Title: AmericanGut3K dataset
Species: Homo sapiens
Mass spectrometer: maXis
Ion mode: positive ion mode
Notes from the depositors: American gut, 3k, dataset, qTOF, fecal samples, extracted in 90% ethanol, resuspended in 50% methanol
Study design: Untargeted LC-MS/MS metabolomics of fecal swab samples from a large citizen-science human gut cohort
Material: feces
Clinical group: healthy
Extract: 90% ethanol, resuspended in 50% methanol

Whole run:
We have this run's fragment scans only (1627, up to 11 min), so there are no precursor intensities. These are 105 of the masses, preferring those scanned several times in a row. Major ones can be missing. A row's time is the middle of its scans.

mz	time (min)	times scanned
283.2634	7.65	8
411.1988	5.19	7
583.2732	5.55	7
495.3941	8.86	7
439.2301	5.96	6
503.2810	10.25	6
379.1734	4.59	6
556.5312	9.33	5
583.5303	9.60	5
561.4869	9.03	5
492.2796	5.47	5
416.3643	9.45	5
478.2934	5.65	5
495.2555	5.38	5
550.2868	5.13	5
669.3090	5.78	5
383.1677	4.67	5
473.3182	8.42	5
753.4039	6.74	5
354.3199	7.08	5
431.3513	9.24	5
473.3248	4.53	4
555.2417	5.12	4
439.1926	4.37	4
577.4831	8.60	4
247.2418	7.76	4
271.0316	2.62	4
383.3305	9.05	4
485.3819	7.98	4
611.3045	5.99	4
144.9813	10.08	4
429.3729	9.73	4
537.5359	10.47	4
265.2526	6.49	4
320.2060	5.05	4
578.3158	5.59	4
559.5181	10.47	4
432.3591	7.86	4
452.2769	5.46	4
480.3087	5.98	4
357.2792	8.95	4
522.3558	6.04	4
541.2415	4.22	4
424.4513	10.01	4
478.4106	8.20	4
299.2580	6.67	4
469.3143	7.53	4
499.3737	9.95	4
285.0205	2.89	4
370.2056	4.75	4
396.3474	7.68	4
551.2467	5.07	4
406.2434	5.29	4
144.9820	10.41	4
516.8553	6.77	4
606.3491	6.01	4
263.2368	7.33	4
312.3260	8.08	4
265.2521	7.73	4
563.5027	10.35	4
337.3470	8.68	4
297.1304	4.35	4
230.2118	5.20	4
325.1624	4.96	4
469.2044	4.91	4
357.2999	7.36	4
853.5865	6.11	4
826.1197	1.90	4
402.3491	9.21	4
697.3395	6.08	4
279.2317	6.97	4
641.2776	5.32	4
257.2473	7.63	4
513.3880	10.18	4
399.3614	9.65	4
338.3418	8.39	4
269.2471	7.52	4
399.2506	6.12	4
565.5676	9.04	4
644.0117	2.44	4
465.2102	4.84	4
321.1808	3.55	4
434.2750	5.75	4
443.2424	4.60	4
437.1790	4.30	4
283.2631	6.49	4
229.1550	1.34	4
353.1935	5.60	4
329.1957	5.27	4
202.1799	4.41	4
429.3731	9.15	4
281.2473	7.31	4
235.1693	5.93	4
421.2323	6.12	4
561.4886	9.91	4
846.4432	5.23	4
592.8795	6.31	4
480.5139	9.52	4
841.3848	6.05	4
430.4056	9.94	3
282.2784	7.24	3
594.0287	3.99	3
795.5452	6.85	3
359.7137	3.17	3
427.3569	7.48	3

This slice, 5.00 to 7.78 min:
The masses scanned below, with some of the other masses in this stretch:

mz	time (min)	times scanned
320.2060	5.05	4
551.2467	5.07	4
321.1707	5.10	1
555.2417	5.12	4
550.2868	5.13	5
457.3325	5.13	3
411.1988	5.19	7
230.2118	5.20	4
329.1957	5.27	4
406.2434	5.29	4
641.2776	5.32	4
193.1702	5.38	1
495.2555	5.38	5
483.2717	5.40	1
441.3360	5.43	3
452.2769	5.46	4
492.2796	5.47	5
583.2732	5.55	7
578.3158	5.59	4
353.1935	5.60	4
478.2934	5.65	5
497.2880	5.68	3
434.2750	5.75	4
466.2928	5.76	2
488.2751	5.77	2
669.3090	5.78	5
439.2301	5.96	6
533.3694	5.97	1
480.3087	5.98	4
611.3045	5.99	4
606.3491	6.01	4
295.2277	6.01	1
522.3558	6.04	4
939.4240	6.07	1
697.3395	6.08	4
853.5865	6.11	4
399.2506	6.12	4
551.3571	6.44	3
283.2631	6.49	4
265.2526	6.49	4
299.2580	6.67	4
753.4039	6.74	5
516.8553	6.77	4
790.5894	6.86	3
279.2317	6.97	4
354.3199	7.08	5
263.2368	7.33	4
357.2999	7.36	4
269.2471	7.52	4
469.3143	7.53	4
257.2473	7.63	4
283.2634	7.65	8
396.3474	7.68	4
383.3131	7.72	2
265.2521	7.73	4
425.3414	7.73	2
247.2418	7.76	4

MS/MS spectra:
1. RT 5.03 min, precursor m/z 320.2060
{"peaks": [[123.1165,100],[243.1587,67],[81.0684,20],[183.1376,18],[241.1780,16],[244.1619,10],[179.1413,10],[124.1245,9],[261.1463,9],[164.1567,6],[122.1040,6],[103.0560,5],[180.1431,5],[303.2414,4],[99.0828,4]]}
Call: Assigned product ions: 243.1587 C13H23O4+, 241.1780 C14H25O3+, 183.1376 C11H19O2+, 123.1165 C9H15+. C15H30NO6+; most likely C15H26O6 as [M+NH4]+. No structure assigned.

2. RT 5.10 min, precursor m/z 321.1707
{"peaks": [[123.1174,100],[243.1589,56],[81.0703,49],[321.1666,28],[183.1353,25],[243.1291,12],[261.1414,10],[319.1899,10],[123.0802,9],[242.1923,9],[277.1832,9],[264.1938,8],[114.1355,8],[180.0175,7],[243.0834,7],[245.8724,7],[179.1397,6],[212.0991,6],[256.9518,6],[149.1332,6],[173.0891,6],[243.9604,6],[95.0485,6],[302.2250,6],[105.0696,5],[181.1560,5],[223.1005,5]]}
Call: Low-mass fragments fit 123.0802 C8H11O+, 105.0696 C8H9+, 81.0703 C6H9+.

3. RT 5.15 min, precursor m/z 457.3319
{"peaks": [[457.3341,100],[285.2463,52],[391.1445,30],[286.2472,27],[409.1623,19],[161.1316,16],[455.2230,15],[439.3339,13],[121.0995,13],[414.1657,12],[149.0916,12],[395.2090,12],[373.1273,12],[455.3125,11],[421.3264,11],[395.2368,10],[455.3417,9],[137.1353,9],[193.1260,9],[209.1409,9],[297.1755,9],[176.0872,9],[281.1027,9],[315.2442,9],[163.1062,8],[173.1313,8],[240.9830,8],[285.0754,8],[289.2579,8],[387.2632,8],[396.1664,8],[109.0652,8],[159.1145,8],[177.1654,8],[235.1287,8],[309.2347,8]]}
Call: Low-mass fragments fit 173.1313 C13H17+, 163.1062 C6H15N2O3+, 161.1316 C12H17+, 109.0652 C7H9O+.

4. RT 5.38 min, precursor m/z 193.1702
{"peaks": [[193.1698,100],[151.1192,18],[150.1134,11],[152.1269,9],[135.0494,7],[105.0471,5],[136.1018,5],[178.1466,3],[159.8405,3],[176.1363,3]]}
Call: Ion formula probably C12H21N2+.

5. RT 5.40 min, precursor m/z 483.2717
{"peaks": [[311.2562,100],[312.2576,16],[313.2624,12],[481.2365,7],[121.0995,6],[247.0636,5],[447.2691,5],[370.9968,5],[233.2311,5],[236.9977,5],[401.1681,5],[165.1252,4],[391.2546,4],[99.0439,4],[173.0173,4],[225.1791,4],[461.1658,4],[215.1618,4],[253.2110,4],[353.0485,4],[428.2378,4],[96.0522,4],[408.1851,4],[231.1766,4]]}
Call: C22H44O9P+; most likely C22H43O9P as [M+H]+. No structure assigned. Class: Glycerophospholipids. A better scan would help confirm this.

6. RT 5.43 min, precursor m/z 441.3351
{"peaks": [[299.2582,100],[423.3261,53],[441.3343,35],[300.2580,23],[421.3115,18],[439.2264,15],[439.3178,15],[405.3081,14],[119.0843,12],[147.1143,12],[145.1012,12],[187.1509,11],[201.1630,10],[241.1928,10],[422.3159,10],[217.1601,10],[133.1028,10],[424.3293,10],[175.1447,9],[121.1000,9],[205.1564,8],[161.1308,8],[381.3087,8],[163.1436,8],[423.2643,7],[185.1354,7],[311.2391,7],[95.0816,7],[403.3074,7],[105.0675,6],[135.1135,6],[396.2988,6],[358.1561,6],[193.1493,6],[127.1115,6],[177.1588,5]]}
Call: Peaks explained: 423.3261 C29H43O2+, 299.2582 C18H35O3+. Composition C29H45O3+; not identified further.

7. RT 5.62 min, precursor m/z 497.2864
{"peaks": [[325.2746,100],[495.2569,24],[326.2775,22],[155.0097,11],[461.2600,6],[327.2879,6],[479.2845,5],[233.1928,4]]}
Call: Composition C23H46O9P+; not identified further. A better scan would help confirm this.

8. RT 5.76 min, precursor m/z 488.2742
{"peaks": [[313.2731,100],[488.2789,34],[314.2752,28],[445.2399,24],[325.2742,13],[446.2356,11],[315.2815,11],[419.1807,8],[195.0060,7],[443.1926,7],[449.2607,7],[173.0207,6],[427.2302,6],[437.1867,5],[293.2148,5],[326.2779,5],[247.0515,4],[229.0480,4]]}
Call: Assigned ions: 449.2607 C20H43NaO7P+, 325.2742 C20H37O3+, 313.2731 C19H37O3+. A weak lead: LPE 17:1, C22H44NO7P, [M+Na]+.

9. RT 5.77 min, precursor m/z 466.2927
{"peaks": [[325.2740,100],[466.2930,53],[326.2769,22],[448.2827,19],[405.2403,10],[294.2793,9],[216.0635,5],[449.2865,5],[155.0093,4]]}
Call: Comes out with scan 8, and the two masses fit one molecule, C22H44NO7P, as [M+Na]+ there and [M+H]+ here. Peaks explained: 448.2827 C22H43NO6P+, 405.2403 C20H38O6P+, 325.2740 C20H37O3+. [M+H]+ of LPE 17:1, C22H44NO7P (rule-based lipid annotation). The chain is known only by its carbons and double bonds.

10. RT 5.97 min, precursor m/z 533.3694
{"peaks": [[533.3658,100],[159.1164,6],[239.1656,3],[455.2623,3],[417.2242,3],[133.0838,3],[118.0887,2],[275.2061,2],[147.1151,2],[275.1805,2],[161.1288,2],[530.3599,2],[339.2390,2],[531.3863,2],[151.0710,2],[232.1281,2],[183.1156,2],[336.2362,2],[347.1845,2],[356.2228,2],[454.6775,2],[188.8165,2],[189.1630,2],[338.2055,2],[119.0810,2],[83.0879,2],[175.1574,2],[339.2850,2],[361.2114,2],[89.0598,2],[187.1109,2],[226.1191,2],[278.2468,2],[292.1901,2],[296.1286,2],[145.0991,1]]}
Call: Low-mass fragments fit 159.1164 C12H15+, 119.0810 C4H11N2O2+, 89.0598 C4H9O2+. Commonly read as 89.0598 (polyethylene glycol unit), though other structures fit.

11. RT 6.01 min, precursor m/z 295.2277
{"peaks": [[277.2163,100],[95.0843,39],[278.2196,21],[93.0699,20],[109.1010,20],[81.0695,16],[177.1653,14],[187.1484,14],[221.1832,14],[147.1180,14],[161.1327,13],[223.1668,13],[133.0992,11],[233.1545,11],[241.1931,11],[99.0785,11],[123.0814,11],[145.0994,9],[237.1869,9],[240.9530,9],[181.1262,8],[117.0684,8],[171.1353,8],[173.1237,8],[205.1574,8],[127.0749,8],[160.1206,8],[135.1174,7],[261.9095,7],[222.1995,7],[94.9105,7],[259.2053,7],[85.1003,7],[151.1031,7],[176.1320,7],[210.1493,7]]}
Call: Assigned product ions: 277.2163 C18H29O2+, 95.0843 C7H11+. Composition C18H31O3+; not identified further.

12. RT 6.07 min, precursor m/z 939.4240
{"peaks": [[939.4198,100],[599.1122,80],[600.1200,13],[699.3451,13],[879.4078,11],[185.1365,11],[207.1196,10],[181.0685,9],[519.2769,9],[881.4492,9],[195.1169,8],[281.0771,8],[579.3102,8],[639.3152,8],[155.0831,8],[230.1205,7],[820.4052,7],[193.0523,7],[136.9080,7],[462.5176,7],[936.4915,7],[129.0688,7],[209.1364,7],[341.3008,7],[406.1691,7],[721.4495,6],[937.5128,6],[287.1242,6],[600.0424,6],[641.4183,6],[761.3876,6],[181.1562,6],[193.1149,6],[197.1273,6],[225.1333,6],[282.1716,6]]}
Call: Low-mass fragments fit 129.0688 C10H9+.

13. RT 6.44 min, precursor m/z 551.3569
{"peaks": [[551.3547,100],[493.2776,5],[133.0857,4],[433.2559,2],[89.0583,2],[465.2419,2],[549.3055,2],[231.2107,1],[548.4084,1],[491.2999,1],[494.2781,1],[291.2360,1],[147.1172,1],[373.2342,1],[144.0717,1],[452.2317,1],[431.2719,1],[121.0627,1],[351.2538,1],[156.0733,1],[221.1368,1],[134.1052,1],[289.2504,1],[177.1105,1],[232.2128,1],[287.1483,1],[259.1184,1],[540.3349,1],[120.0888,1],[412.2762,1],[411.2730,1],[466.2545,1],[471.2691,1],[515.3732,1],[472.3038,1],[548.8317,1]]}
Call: C29H52NaO8+; most likely C29H52O8 as [M+Na]+. No structure assigned. Another ion of the same compound would help confirm this.

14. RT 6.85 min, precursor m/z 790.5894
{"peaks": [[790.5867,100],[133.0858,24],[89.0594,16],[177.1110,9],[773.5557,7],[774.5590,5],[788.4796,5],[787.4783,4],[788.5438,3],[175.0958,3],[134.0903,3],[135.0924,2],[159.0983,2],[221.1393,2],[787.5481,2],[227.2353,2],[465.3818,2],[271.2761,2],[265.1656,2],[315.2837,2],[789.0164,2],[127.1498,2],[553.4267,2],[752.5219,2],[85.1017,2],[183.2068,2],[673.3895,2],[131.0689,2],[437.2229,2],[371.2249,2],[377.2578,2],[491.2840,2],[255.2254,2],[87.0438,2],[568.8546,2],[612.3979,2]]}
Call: Peaks explained: 177.1110 C8H17O4+, 133.0858 C6H13O3+, 89.0594 C4H9O2+. Composition C39H84NO14+; not identified further. Class: Organooxygen compounds.

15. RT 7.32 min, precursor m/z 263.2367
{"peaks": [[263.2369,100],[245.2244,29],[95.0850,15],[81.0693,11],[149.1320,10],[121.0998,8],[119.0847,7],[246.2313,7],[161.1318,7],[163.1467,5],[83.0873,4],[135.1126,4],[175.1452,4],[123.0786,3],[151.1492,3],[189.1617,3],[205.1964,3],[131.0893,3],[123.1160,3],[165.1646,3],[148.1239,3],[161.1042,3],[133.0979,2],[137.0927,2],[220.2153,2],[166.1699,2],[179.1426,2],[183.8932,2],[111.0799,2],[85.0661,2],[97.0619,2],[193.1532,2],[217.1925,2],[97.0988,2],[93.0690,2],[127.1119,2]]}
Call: Assigned ions: 245.2244 C18H29+, 95.0850 C7H11+. Composition C18H31O+; not identified further. Class: Fatty Acyls.

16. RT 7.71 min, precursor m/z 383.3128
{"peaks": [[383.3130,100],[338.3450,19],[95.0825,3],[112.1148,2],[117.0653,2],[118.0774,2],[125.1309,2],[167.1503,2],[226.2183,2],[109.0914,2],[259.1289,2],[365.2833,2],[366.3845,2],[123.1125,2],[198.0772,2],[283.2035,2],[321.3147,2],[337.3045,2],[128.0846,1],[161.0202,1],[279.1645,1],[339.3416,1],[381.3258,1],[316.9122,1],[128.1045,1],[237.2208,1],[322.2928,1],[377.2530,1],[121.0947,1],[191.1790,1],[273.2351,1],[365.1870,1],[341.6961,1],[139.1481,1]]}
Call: Ion formula probably C21H44NaO4+. Another ion of the same compound would help confirm this.

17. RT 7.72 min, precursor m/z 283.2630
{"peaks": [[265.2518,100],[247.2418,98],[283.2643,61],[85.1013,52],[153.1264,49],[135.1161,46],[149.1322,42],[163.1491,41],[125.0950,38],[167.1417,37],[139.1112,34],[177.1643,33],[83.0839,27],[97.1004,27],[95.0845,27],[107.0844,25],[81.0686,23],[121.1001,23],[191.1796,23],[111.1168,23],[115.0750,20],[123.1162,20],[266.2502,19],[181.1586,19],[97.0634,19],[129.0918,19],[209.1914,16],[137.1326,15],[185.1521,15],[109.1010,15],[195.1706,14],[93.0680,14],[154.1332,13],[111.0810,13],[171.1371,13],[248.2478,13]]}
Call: Peaks explained: 265.2518 C18H33O+, 247.2418 C18H31+, 153.1264 C10H17O+, 149.1322 C11H17+, 135.1161 C10H15+, 125.0950 C8H13O+. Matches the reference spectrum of FA 18:1: C18H34O2, ion [M+H]+. The chain is known only by its carbons and double bonds. Class: fatty acid.

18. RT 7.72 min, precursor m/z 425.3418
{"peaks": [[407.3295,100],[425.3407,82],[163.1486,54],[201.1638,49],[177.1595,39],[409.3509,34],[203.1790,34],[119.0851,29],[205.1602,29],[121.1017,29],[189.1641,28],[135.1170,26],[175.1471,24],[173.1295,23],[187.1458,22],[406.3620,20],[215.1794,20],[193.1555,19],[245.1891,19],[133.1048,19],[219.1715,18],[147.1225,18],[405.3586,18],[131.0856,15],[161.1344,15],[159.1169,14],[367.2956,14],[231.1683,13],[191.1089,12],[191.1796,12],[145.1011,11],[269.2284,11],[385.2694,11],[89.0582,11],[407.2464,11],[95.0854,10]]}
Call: Neutral losses: H2O to 407.3295. Composition C29H45O2+; not identified further. A better scan would help confirm this.

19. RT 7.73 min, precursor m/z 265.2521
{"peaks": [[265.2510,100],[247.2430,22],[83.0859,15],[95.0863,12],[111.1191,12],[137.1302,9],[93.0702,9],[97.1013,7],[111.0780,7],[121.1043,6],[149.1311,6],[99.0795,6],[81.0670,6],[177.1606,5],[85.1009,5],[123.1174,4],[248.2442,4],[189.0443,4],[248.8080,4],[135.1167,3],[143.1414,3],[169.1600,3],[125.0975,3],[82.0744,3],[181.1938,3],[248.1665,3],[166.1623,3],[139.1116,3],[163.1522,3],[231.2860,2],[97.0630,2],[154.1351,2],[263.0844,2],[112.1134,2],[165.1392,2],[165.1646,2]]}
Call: Elutes with scan 17, and the two masses fit one molecule, C18H34O2, as [M+H]+ there and [M+H-H2O]+ here. So this ion is probably C18H33O+.

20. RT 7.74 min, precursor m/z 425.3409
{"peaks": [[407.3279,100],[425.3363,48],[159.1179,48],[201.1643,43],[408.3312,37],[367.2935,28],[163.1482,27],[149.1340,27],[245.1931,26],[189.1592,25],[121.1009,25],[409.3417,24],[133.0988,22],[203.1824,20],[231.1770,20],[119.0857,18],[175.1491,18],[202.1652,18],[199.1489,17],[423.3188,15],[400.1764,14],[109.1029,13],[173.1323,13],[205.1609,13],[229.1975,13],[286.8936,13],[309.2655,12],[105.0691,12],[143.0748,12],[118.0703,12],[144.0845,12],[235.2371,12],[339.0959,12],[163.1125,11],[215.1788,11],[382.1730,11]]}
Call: Neutral losses: H2O to 407.3279. Fragments: 407.3279 C29H43O+, 173.1323 C13H17+, 163.1482 C12H19+, 121.1009 C9H13+, 119.0857 C9H11+, 105.0691 C8H9+. Composition C29H45O2+; not identified further. Some main peaks are unassigned, so the spectrum may be mixed.

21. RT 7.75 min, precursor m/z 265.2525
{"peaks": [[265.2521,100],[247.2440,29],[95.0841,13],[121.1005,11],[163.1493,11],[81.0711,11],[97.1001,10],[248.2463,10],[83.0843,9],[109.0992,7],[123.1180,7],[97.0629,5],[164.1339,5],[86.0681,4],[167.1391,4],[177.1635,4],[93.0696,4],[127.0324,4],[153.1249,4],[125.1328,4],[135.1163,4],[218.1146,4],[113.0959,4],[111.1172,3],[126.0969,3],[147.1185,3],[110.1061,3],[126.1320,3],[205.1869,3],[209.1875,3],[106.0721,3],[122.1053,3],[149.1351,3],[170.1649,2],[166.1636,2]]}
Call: Comes out with scan 17, and the two masses fit one molecule, C18H34O2, as [M+H]+ there and [M+H-H2O]+ here. That would make the ion C18H33O+.

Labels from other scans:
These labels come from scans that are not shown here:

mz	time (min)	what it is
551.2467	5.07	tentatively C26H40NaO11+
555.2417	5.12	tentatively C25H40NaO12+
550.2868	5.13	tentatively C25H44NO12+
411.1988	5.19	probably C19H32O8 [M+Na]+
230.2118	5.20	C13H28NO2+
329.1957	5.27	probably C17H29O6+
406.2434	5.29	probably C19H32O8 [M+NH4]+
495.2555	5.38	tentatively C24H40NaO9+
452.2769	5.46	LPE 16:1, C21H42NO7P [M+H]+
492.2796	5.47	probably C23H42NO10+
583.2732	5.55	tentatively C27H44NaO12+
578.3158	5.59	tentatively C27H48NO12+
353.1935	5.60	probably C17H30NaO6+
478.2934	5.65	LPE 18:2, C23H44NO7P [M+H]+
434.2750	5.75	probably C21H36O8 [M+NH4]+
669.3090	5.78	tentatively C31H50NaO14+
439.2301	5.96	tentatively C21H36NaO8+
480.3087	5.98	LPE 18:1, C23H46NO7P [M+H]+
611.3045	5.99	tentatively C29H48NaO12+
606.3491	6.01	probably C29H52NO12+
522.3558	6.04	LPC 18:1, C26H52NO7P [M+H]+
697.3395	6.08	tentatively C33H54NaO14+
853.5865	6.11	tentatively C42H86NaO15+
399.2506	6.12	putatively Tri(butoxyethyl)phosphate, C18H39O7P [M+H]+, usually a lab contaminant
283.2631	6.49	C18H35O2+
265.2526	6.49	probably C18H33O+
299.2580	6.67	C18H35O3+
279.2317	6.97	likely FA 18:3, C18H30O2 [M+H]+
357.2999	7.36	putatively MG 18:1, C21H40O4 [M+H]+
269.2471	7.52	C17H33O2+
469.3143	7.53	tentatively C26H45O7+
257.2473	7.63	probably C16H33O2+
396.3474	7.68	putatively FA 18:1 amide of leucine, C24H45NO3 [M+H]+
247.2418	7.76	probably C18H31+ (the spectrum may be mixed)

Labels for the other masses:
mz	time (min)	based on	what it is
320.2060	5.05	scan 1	probably C15H26O6 [M+NH4]+
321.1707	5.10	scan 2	unknown
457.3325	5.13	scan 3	unknown
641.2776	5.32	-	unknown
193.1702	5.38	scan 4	tentatively C12H21N2+
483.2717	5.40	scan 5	probably C22H43O9P [M+H]+
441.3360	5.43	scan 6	C29H45O3+
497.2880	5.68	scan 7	probably C23H46O9P+
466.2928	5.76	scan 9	LPE 17:1, C22H44NO7P [M+H]+
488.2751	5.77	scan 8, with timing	probably [M+Na]+ of the molecule that gives 466.2928 (LPE 17:1)
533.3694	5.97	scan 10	unknown
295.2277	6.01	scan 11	C18H31O3+
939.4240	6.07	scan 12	unknown
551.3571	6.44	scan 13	probably C29H52O8 [M+Na]+
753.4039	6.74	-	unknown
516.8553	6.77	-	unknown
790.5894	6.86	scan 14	C39H84NO14+, in a PEG-type series, so probably a contaminant
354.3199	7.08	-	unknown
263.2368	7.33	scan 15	C18H31O+
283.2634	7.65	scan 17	putatively FA 18:1, C18H34O2 [M+H]+
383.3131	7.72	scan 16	tentatively C21H44NaO4+
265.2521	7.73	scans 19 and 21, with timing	probably [M+H-H2O]+ of the molecule that gives 283.2634 (putatively FA 18:1)
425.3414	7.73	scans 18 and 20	probably C29H45O2+

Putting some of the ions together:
- At 5.76 min, 2 masses probably come from one molecule, LPE 17:1 (C22H44NO7P): 466.2928 [M+H]+ and 488.2751 [M+Na]+.
- At 7.65 min, 2 masses probably come from one molecule, putatively FA 18:1 (C18H34O2): 283.2634 [M+H]+ and 265.2521 [M+H-H2O]+.